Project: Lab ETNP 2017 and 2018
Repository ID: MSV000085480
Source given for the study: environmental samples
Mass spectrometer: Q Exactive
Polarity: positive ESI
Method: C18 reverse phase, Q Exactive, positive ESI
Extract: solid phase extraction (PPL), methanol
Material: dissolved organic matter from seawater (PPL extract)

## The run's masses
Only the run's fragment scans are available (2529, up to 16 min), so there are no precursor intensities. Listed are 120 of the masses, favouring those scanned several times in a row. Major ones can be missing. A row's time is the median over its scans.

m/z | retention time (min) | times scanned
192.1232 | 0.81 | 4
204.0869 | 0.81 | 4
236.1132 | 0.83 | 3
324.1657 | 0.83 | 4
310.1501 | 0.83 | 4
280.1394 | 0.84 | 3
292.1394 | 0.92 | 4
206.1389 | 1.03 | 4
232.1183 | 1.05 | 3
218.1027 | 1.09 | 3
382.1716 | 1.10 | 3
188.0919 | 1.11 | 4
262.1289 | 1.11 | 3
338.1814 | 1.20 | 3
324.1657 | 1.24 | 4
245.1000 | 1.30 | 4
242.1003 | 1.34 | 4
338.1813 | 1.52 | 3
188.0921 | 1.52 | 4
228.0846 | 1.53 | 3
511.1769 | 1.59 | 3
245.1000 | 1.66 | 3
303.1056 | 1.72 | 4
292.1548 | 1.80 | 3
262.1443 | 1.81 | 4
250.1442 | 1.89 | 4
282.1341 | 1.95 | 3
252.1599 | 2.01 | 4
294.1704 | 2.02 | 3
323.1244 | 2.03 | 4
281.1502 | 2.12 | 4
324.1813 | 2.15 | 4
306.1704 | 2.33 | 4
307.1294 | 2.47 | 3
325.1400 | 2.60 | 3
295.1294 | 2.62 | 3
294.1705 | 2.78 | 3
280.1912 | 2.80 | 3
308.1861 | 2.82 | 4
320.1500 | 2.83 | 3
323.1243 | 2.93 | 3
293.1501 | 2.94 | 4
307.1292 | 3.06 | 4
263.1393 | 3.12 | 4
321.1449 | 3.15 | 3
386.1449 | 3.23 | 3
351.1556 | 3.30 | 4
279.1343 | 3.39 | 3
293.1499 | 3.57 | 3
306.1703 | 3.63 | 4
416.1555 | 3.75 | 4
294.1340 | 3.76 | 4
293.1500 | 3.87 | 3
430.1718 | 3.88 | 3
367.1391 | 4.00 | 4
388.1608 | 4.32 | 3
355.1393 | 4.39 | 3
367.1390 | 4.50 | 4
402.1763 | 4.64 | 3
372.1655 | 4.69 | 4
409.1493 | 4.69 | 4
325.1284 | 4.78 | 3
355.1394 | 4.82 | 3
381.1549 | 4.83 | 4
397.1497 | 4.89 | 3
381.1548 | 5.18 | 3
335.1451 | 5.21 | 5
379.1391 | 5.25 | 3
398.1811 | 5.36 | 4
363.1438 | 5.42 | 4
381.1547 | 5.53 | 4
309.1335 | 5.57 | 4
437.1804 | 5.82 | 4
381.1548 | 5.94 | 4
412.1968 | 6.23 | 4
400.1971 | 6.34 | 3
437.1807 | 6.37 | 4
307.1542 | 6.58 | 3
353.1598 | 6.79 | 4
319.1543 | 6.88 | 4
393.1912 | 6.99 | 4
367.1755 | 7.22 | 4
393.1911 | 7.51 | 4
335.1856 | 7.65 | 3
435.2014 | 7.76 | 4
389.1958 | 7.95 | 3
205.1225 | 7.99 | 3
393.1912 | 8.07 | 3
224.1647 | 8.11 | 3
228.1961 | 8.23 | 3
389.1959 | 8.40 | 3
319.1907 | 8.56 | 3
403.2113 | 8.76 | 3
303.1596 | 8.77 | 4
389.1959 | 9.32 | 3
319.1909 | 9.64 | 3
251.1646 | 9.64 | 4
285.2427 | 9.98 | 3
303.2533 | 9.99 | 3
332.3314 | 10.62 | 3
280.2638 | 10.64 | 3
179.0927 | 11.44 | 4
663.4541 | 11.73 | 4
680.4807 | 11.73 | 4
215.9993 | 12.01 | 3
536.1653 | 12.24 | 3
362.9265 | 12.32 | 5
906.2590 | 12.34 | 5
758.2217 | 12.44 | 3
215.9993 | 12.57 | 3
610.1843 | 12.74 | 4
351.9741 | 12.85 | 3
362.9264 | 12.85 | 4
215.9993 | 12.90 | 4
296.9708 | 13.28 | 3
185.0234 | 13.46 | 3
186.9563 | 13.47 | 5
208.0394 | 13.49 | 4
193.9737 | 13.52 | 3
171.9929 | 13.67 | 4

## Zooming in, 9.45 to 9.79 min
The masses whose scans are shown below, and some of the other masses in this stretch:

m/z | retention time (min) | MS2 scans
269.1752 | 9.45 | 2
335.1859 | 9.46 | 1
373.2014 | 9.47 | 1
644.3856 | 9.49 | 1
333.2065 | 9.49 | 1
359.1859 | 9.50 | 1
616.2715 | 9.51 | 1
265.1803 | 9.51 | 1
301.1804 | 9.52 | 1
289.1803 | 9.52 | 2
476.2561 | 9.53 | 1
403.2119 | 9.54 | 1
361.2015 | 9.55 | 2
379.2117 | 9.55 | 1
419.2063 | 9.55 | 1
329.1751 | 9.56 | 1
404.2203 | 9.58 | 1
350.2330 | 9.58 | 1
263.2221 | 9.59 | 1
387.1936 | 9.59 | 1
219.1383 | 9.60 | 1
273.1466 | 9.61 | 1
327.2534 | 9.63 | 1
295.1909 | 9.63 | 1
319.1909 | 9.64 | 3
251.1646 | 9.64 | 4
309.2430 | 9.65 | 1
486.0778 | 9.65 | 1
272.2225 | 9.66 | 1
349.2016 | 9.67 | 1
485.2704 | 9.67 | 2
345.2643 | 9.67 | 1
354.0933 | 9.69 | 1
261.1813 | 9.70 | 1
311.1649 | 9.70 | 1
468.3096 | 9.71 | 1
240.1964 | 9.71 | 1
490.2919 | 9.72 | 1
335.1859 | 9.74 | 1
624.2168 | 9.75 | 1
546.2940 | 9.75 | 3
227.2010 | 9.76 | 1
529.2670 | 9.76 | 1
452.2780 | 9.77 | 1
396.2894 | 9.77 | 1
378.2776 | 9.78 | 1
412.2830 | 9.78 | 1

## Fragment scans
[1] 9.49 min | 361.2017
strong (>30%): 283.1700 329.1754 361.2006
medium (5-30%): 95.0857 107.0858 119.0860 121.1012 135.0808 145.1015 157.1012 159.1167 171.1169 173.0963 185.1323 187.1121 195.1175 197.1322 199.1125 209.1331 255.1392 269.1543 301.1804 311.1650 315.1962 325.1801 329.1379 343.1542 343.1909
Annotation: Ion formula C21H29O5+; adduct and structure open. Confidence 1.00.
Fragment ions:
  95.0857 C7H11+
  107.0858 C8H11+
  119.0860 C9H11+
  121.1012 C9H13+
  135.0808 C9H11O+
  145.1015 C11H13+
  157.1012 C12H13+
  159.1167 C12H15+
  171.1169 C13H15+
  173.0963 C12H13O+
  185.1323 C14H17+
  187.1121 C13H15O+
  195.1175 C15H15+
  197.1322 C15H17+
  199.1125 C14H15O+
  209.1331 C16H17+
  255.1392 C17H19O2+
  269.1543 C18H21O2+
  283.1700 C19H23O2+
  301.1804 C19H25O3+
  311.1650 C20H23O3+
  315.1962 C20H27O3+
  325.1801 C21H25O3+
  329.1754 C20H25O4+
  343.1909 C21H27O4+
  361.2006 precursor

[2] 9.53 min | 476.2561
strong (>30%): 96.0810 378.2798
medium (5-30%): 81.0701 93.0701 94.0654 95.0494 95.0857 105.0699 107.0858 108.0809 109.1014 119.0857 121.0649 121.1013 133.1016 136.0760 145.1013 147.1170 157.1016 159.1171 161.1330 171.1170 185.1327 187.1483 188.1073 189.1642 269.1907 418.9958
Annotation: Mass differences fit H3PO4 to 378.2798. Low-mass fragments fit 171.1170 C13H15+, 161.1330 C12H17+, 159.1171 C12H15+, 157.1016 C12H13+, 147.1170 C11H15+, 145.1013 C11H13+, 136.0760 C8H10NO+, 133.1016 C10H13+, 121.1013 C9H13+, 121.0649 C8H9O+, 119.0857 C9H11+, 109.1014 C8H13+, 108.0809 C7H10N+, 107.0858 C8H11+, 105.0699 C8H9+, 96.0810 C6H10N+, 95.0857 C7H11+, 95.0494 C6H7O+, 94.0654 C6H8N+, 93.0701 C7H9+, 81.0701 C6H9+. Candidate ion formulas, none certain: C26H39NO5P+ 0.23.

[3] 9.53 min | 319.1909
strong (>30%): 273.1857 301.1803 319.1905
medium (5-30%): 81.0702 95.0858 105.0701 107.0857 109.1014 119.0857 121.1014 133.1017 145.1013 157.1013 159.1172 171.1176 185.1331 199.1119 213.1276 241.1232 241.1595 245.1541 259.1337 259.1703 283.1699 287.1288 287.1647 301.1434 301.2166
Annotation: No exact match. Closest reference: parthenolide, C=C1C(=O)OC2C1CCC(C)=CCCC1(C)OC21 ([M+H]+ 249.1485), shifted by +70.0419 (+C4H6O). (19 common, 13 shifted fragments) That gives C19H26O4 ([M+H]+). The formula is firmer than the structure.
Fragment ions:
  81.0702 C6H9+
  95.0858 C7H11+
  105.0701 C8H9+
  107.0857 C8H11+
  109.1014 C8H13+
  119.0857 C9H11+
  121.1014 C9H13+
  133.1017 C10H13+
  145.1013 C11H13+
  157.1013 C12H13+
  159.1172 C12H15+
  171.1176 C13H15+
  185.1331 C14H17+
  199.1119 C14H15O+
  213.1276 C15H17O+
  241.1232 C16H17O2+
  241.1595 C17H21O+
  245.1541 C16H21O2+
  259.1337 C16H19O3+
  259.1703 C17H23O2+
  273.1857 C18H25O2+
  283.1699 C19H23O2+
  301.1803 C19H25O3+
  319.1905 precursor

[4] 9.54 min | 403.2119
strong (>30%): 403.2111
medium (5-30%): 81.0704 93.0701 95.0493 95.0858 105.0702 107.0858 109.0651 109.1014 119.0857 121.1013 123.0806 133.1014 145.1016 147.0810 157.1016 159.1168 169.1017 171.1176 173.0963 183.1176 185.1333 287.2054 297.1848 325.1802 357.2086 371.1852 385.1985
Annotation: Ion formula C23H31O6+; adduct and structure open. Confidence 0.97.
Fragment ions:
  81.0704 C6H9+
  93.0701 C7H9+
  95.0493 C6H7O+
  95.0858 C7H11+
  105.0702 C8H9+
  107.0858 C8H11+
  109.0651 C7H9O+
  109.1014 C8H13+
  119.0857 C9H11+
  121.1013 C9H13+
  123.0806 C8H11O+
  133.1014 C10H13+
  145.1016 C11H13+
  147.0810 C10H11O+
  157.1016 C12H13+
  159.1168 C12H15+
  169.1017 C13H13+
  171.1176 C13H15+
  173.0963 C12H13O+
  183.1176 C14H15+
  185.1333 C14H17+
  297.1848 C20H25O2+
  325.1802 C21H25O3+
  371.1852 C22H27O5+
  403.2111 precursor

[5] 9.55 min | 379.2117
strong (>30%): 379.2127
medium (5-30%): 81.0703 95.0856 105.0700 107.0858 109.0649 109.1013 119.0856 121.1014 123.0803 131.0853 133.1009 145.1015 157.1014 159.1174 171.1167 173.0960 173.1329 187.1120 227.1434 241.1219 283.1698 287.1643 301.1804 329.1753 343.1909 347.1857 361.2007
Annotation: Likely formula C21H30O6 ([M+H]+, ion C21H31O6+). Confidence 0.84.
Fragment ions:
  81.0703 C6H9+
  95.0856 C7H11+
  105.0700 C8H9+
  107.0858 C8H11+
  109.0649 C7H9O+
  109.1013 C8H13+
  119.0856 C9H11+
  121.1014 C9H13+
  123.0803 C8H11O+
  131.0853 C10H11+
  133.1009 C10H13+
  145.1015 C11H13+
  157.1014 C12H13+
  159.1174 C12H15+
  171.1167 C13H15+
  173.0960 C12H13O+
  173.1329 C13H17+
  187.1120 C13H15O+
  227.1434 C16H19O+
  283.1698 C19H23O2+
  287.1643 C18H23O3+
  301.1804 C19H25O3+
  329.1753 C20H25O4+
  343.1909 C21H27O4+
  347.1857 C20H27O5+
  361.2007 C21H29O5+
  379.2127 precursor

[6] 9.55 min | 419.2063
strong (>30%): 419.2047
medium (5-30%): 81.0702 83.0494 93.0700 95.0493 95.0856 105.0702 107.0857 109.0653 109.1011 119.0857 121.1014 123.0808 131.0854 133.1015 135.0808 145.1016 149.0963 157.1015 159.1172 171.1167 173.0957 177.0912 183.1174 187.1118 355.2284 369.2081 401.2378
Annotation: Ion formula C23H31O7+; adduct and structure open. Confidence 1.00. Class: Prenol lipids.
Fragment ions:
  81.0702 C6H9+
  83.0494 C5H7O+
  93.0700 C7H9+
  95.0493 C6H7O+
  95.0856 C7H11+
  105.0702 C8H9+
  107.0857 C8H11+
  109.0653 C7H9O+
  109.1011 C8H13+
  119.0857 C9H11+
  121.1014 C9H13+
  123.0808 C8H11O+
  131.0854 C10H11+
  133.1015 C10H13+
  135.0808 C9H11O+
  145.1016 C11H13+
  149.0963 C10H13O+
  157.1015 C12H13+
  159.1172 C12H15+
  171.1167 C13H15+
  173.0957 C12H13O+
  177.0912 C11H13O2+
  183.1174 C14H15+
  187.1118 C13H15O+
  419.2047 precursor

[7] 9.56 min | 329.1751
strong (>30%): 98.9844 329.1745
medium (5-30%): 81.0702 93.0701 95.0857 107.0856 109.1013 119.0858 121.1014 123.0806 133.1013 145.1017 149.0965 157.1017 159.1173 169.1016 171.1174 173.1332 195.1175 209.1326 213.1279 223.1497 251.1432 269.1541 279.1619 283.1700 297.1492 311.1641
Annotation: Ion formula C20H25O4+; adduct and structure open. Confidence 0.99.
Fragment ions:
  81.0702 C6H9+
  93.0701 C7H9+
  95.0857 C7H11+
  107.0856 C8H11+
  109.1013 C8H13+
  119.0858 C9H11+
  121.1014 C9H13+
  123.0806 C8H11O+
  133.1013 C10H13+
  145.1017 C11H13+
  149.0965 C10H13O+
  157.1017 C12H13+
  159.1173 C12H15+
  169.1016 C13H13+
  171.1174 C13H15+
  173.1332 C13H17+
  195.1175 C15H15+
  209.1326 C16H17+
  213.1279 C15H17O+
  251.1432 C18H19O+
  269.1541 C18H21O2+
  283.1700 C19H23O2+
  297.1492 C19H21O3+
  311.1641 C20H23O3+
  329.1745 precursor

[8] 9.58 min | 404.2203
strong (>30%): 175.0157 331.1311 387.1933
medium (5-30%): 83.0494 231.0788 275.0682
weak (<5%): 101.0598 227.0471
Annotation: Reads as metal adduct ion. Confidence 0.57.

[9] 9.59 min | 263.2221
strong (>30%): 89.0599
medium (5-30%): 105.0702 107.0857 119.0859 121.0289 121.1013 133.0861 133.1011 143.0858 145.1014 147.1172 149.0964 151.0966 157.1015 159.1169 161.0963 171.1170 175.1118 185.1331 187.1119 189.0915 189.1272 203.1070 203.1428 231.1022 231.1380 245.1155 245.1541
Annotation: Best ion formula, uncertain: C14H31O4+.

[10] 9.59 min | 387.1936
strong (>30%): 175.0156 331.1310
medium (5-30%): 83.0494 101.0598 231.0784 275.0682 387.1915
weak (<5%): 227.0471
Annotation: Mass differences fit C4H8 to 331.1310. Candidate ion formulas, none certain: C19H32O6P+ 0.56. If C19H32O6P+: assigned product ions: 331.1310 C15H24O6P+, 275.0682 C11H16O6P+, 231.0784 C10H16O4P+, 227.0471 C10H12O4P+, 175.0156 C6H8O4P+, 101.0598 C5H9O2+, 83.0494 C5H7O+.

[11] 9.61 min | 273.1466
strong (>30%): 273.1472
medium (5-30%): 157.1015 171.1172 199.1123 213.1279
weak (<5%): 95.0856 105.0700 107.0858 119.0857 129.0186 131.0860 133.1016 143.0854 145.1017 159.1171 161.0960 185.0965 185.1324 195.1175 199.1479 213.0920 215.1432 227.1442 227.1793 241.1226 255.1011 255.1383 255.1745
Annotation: Likely formula C15H22O3 ([M+Na]+, ion C15H22NaO3+). This scan alone may not settle the call. Confidence 0.88.
Fragment ions:
  95.0856 C7H11+
  105.0700 C8H9+
  107.0858 C8H11+
  119.0857 C9H11+
  131.0860 C10H11+
  133.1016 C10H13+
  143.0854 C11H11+
  145.1017 C11H13+
  157.1015 C12H13+
  159.1171 C12H15+
  161.0960 C11H13O+
  171.1172 C13H15+
  185.0965 C13H13O+
  185.1324 C14H17+
  195.1175 C15H15+
  199.1123 C14H15O+
  199.1479 C15H19+
  213.1279 C15H17O+
  215.1432 C15H19O+
  273.1472 precursor

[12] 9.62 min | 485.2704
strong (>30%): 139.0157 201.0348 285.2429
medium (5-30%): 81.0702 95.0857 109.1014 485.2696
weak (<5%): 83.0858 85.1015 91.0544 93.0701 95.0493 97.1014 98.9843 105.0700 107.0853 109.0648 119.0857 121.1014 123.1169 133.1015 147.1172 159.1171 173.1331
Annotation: Low-mass fragments fit 109.1014 C8H13+, 95.0857 C7H11+, 81.0702 C6H9+.

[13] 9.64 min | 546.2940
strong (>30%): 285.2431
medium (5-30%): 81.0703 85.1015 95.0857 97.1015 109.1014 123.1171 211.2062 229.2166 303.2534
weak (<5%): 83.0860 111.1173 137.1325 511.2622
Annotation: A weak lead: SQMG 14:0, C23H44O11S, [M+NH4]+. Confidence 0.66.
Fragment ions:
  81.0703 C6H9+
  85.1015 C6H13+
  95.0857 C7H11+
  97.1015 C7H13+
  109.1014 C8H13+
  111.1173 C8H15+
  123.1171 C9H15+
  211.2062 C14H27O+
  229.2166 C14H29O2+
  285.2431 C17H33O3+
  303.2534 C17H35O4+

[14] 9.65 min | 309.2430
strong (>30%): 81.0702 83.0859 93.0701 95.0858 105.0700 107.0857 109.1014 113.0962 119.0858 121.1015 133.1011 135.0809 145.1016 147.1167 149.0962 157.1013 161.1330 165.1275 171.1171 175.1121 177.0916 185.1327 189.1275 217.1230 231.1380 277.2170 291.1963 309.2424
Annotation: Ion formula C19H33O3+; adduct and structure open. Confidence 1.00.
Fragment ions:
  81.0702 C6H9+
  83.0859 C6H11+
  93.0701 C7H9+
  95.0858 C7H11+
  105.0700 C8H9+
  107.0857 C8H11+
  109.1014 C8H13+
  113.0962 C7H13O+
  119.0858 C9H11+
  121.1015 C9H13+
  133.1011 C10H13+
  135.0809 C9H11O+
  145.1016 C11H13+
  147.1167 C11H15+
  149.0962 C10H13O+
  157.1013 C12H13+
  161.1330 C12H17+
  165.1275 C11H17O+
  277.2170 C18H29O2+
  309.2424 precursor

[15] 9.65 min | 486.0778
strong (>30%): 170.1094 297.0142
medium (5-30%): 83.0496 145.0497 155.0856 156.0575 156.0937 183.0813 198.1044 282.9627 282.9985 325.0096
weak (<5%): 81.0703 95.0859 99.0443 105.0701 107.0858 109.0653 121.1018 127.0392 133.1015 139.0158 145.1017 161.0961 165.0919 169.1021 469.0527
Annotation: Mass differences fit C8H13NO5 to 282.9985. Low-mass fragments fit 155.0856 C12H11+, 145.0497 C6H9O4+, 83.0496 C5H7O+. Candidate ion formulas, none certain: C17H22NNaO12P+ 0.09.

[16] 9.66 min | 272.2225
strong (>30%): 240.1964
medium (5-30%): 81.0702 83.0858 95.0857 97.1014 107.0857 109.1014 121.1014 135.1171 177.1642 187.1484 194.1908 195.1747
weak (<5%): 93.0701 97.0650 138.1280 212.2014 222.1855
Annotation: Ion formula C15H30NO3+; adduct and structure open. Confidence 1.00.
Fragment ions:
  81.0702 C6H9+
  83.0858 C6H11+
  93.0701 C7H9+
  95.0857 C7H11+
  97.1014 C7H13+
  107.0857 C8H11+
  109.1014 C8H13+
  121.1014 C9H13+
  135.1171 C10H15+
  138.1280 C9H16N+
  177.1642 C13H21+
  187.1484 C14H19+
  194.1908 C13H24N+
  195.1747 C13H23O+
  212.2014 C13H26NO+
  222.1855 C14H24NO+
  240.1964 C14H26NO2+

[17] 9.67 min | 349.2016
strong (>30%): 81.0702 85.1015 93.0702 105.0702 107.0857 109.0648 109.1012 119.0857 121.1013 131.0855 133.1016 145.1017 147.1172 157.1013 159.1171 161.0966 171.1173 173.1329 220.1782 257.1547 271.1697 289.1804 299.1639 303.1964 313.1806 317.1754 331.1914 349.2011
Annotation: Likely formula C20H28O5 ([M+H]+, ion C20H29O5+). Confidence 0.77.
Fragment ions:
  81.0702 C6H9+
  85.1015 C6H13+
  93.0702 C7H9+
  105.0702 C8H9+
  107.0857 C8H11+
  109.0648 C7H9O+
  109.1012 C8H13+
  119.0857 C9H11+
  121.1013 C9H13+
  131.0855 C10H11+
  133.1016 C10H13+
  145.1017 C11H13+
  147.1172 C11H15+
  157.1013 C12H13+
  159.1171 C12H15+
  161.0966 C11H13O+
  171.1173 C13H15+
  173.1329 C13H17+
  257.1547 C17H21O2+
  271.1697 C18H23O2+
  289.1804 C18H25O3+
  299.1639 C19H23O3+
  303.1964 C19H27O3+
  313.1806 C20H25O3+
  317.1754 C19H25O4+
  331.1914 C20H27O4+
  349.2011 precursor

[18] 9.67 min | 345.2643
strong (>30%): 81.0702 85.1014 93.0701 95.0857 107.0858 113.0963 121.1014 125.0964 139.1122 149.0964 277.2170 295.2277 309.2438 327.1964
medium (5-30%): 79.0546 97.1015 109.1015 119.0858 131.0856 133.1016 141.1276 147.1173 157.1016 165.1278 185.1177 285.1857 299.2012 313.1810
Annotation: A weak lead: FA 18:1;O3 methyl ester, C19H36O5, [M+H]+. Confidence 0.51.
Fragment ions:
  79.0546 C6H7+
  81.0702 C6H9+
  85.1014 C6H13+
  93.0701 C7H9+
  95.0857 C7H11+
  97.1015 C7H13+
  107.0858 C8H11+
  109.1015 C8H13+
  113.0963 C7H13O+
  119.0858 C9H11+
  121.1014 C9H13+
  125.0964 C8H13O+
  131.0856 C10H11+
  133.1016 C10H13+
  139.1122 C9H15O+
  141.1276 C9H17O+
  147.1173 C11H15+
  149.0964 C10H13O+
  157.1016 C12H13+
  165.1278 C11H17O+
  185.1177 C10H17O3+
  277.2170 C18H29O2+
  295.2277 C18H31O3+
  309.2438 C19H33O3+

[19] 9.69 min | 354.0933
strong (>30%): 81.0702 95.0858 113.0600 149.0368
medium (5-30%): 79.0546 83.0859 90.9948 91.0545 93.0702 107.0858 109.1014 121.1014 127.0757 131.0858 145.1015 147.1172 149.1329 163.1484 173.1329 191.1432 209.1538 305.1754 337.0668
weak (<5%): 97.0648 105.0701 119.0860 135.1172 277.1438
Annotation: Low-mass fragments fit 149.1329 C11H17+, 147.1172 C11H15+, 145.1015 C11H13+, 131.0858 C10H11+, 127.0757 C7H11O2+, 121.1014 C9H13+, 113.0600 C6H9O2+, 109.1014 C8H13+, 107.0858 C8H11+, 95.0858 C7H11+, 93.0702 C7H9+, 91.0545 C7H7+, 83.0859 C6H11+, 81.0702 C6H9+, 79.0546 C6H7+. Candidate ion formulas, none certain: C17H21ClNO3S+ 0.13.

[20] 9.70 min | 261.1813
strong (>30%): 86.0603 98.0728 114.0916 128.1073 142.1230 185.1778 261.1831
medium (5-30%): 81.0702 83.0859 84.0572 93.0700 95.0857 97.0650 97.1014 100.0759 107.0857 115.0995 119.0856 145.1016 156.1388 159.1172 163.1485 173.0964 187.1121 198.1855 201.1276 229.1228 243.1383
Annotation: Likely formula C12H24N2O4 ([M+H]+, ion C12H25N2O4+). Confidence 0.91.
Fragment ions:
  81.0702 C6H9+
  83.0859 C6H11+
  86.0603 C4H8NO+
  93.0700 C7H9+
  95.0857 C7H11+
  97.0650 C6H9O+
  97.1014 C7H13+
  100.0759 C5H10NO+
  107.0857 C8H11+
  114.0916 C6H12NO+
  119.0856 C9H11+
  128.1073 C7H14NO+
  142.1230 C8H16NO+
  145.1016 C11H13+
  156.1388 C9H18NO+
  261.1831 precursor

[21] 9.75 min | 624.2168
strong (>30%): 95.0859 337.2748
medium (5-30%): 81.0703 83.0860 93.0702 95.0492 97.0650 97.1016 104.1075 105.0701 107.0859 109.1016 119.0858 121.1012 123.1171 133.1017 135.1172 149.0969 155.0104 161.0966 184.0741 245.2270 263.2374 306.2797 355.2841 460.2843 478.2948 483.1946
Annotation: Low-mass fragments fit 135.1172 C10H15+, 133.1017 C10H13+, 123.1171 C9H15+, 121.1012 C9H13+, 119.0858 C9H11+, 109.1016 C8H13+, 107.0859 C8H11+, 105.0701 C8H9+, 104.1075 C5H14NO+, 97.1016 C7H13+, 97.0650 C6H9O+, 95.0859 C7H11+, 95.0492 C6H7O+, 93.0702 C7H9+, 83.0860 C6H11+, 81.0703 C6H9+.

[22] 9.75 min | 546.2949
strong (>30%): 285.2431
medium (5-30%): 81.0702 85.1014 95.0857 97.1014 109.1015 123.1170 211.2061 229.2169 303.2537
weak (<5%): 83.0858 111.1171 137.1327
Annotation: A weak lead: SQMG 14:0, C23H44O11S, [M+NH4]+. Confidence 0.67.
Fragment ions:
  81.0702 C6H9+
  85.1014 C6H13+
  95.0857 C7H11+
  97.1014 C7H13+
  109.1015 C8H13+
  111.1171 C8H15+
  123.1170 C9H15+
  211.2061 C14H27O+
  229.2169 C14H29O2+
  285.2431 C17H33O3+
  303.2537 C17H35O4+

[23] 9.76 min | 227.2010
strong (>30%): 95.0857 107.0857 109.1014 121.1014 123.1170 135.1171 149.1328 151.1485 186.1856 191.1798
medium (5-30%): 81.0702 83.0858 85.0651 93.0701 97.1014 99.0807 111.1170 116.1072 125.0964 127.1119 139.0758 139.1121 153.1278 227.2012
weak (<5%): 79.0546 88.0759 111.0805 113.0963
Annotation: Likely formula C14H26O2 ([M+H]+, ion C14H27O2+). Confidence 0.98.
Fragment ions:
  79.0546 C6H7+
  81.0702 C6H9+
  83.0858 C6H11+
  85.0651 C5H9O+
  93.0701 C7H9+
  95.0857 C7H11+
  97.1014 C7H13+
  99.0807 C6H11O+
  107.0857 C8H11+
  109.1014 C8H13+
  111.0805 C7H11O+
  111.1170 C8H15+
  113.0963 C7H13O+
  121.1014 C9H13+
  123.1170 C9H15+
  125.0964 C8H13O+
  127.1119 C8H15O+
  139.1121 C9H15O+
  149.1328 C11H17+
  151.1485 C11H19+
  153.1278 C10H17O+
  191.1798 C14H23+
  227.2012 precursor

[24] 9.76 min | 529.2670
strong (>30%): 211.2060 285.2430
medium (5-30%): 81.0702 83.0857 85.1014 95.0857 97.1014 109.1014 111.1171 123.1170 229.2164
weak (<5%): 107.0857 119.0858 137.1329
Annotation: Appears at about the same time as scan 13, and the two masses fit one molecule, C23H44O11S, as [M+NH4]+ there and [M+H]+ here. Likely the lipid SQMG 14:0 (C23H44O11S, [M+H]+). Confidence 0.82.
Fragment ions:
  81.0702 C6H9+
  83.0857 C6H11+
  85.1014 C6H13+
  95.0857 C7H11+
  97.1014 C7H13+
  109.1014 C8H13+
  111.1171 C8H15+
  119.0858 C9H11+
  123.1170 C9H15+
  137.1329 C10H17+
  211.2060 C14H27O+
  229.2164 C14H29O2+
  285.2430 C17H33O3+

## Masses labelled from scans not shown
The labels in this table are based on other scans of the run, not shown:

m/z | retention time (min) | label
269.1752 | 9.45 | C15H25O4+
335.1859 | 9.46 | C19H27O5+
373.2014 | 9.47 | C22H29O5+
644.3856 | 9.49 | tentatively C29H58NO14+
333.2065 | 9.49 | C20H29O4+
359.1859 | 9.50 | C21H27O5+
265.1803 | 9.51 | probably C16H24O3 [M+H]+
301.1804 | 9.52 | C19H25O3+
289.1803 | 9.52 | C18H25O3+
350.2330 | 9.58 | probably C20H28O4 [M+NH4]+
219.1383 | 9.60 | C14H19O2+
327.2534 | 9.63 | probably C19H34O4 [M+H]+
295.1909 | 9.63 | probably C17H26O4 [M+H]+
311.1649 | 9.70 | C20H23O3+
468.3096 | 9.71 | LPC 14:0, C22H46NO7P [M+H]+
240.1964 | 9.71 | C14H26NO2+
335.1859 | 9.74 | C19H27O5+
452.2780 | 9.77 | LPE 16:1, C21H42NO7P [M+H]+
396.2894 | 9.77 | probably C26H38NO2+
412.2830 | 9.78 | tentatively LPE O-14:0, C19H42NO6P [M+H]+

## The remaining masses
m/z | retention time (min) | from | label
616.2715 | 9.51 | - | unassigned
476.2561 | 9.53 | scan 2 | unassigned
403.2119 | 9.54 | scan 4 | C23H31O6+
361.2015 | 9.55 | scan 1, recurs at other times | C21H29O5+ (perhaps background, or a peak's tail)
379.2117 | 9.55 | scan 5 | probably C21H30O6 [M+H]+
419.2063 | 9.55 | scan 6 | C23H31O7+
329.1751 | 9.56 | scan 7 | C20H25O4+
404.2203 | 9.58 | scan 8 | probably a metal adduct ion
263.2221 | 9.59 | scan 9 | tentatively C14H31O4+
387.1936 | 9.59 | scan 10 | unassigned
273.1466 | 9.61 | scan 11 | probably C15H22O3 [M+Na]+
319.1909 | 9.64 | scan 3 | probably C19H26O4 [M+H]+
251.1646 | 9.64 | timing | probably [M+H]+ of the molecule that gives 273.1466 (C15H22O3)
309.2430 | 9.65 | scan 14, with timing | probably [M+H-2H2O]+ of the molecule that gives 345.2643 (tentatively FA 18:1;O3 methyl ester)
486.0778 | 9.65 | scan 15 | unassigned
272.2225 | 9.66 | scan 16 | C15H30NO3+
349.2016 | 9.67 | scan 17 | probably C20H28O5 [M+H]+
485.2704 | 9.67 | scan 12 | unassigned
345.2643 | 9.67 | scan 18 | tentatively FA 18:1;O3 methyl ester, C19H36O5 [M+H]+
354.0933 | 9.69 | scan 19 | unassigned
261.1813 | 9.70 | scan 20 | probably C12H24N2O4 [M+H]+
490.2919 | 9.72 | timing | probably [M+Na]+ of the molecule that gives 468.3096 (LPC 14:0)
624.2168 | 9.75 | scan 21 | unassigned
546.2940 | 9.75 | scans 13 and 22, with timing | probably [M+NH4]+ of the molecule that gives 529.2670 (likely SQMG 14:0)
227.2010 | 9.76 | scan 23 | probably C14H26O2 [M+H]+
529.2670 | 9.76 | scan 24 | likely SQMG 14:0, C23H44O11S [M+H]+
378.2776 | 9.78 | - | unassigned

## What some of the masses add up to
- At 9.61 min, 2 masses probably come from one molecule, C15H22O3: 273.1466 [M+Na]+ and 251.1646 [M+H]+.
- At 9.67 min, 2 masses probably come from one molecule, tentatively FA 18:1;O3 methyl ester (C19H36O5): 345.2643 [M+H]+ and 309.2430 [M+H-2H2O]+.
- At 9.71 min, 2 masses probably come from one molecule, LPC 14:0 (C22H46NO7P): 468.3096 [M+H]+ and 490.2919 [M+Na]+.
- At 9.76 min, 2 masses probably come from one molecule, likely SQMG 14:0 (C23H44O11S): 529.2670 [M+H]+ and 546.2940 [M+NH4]+.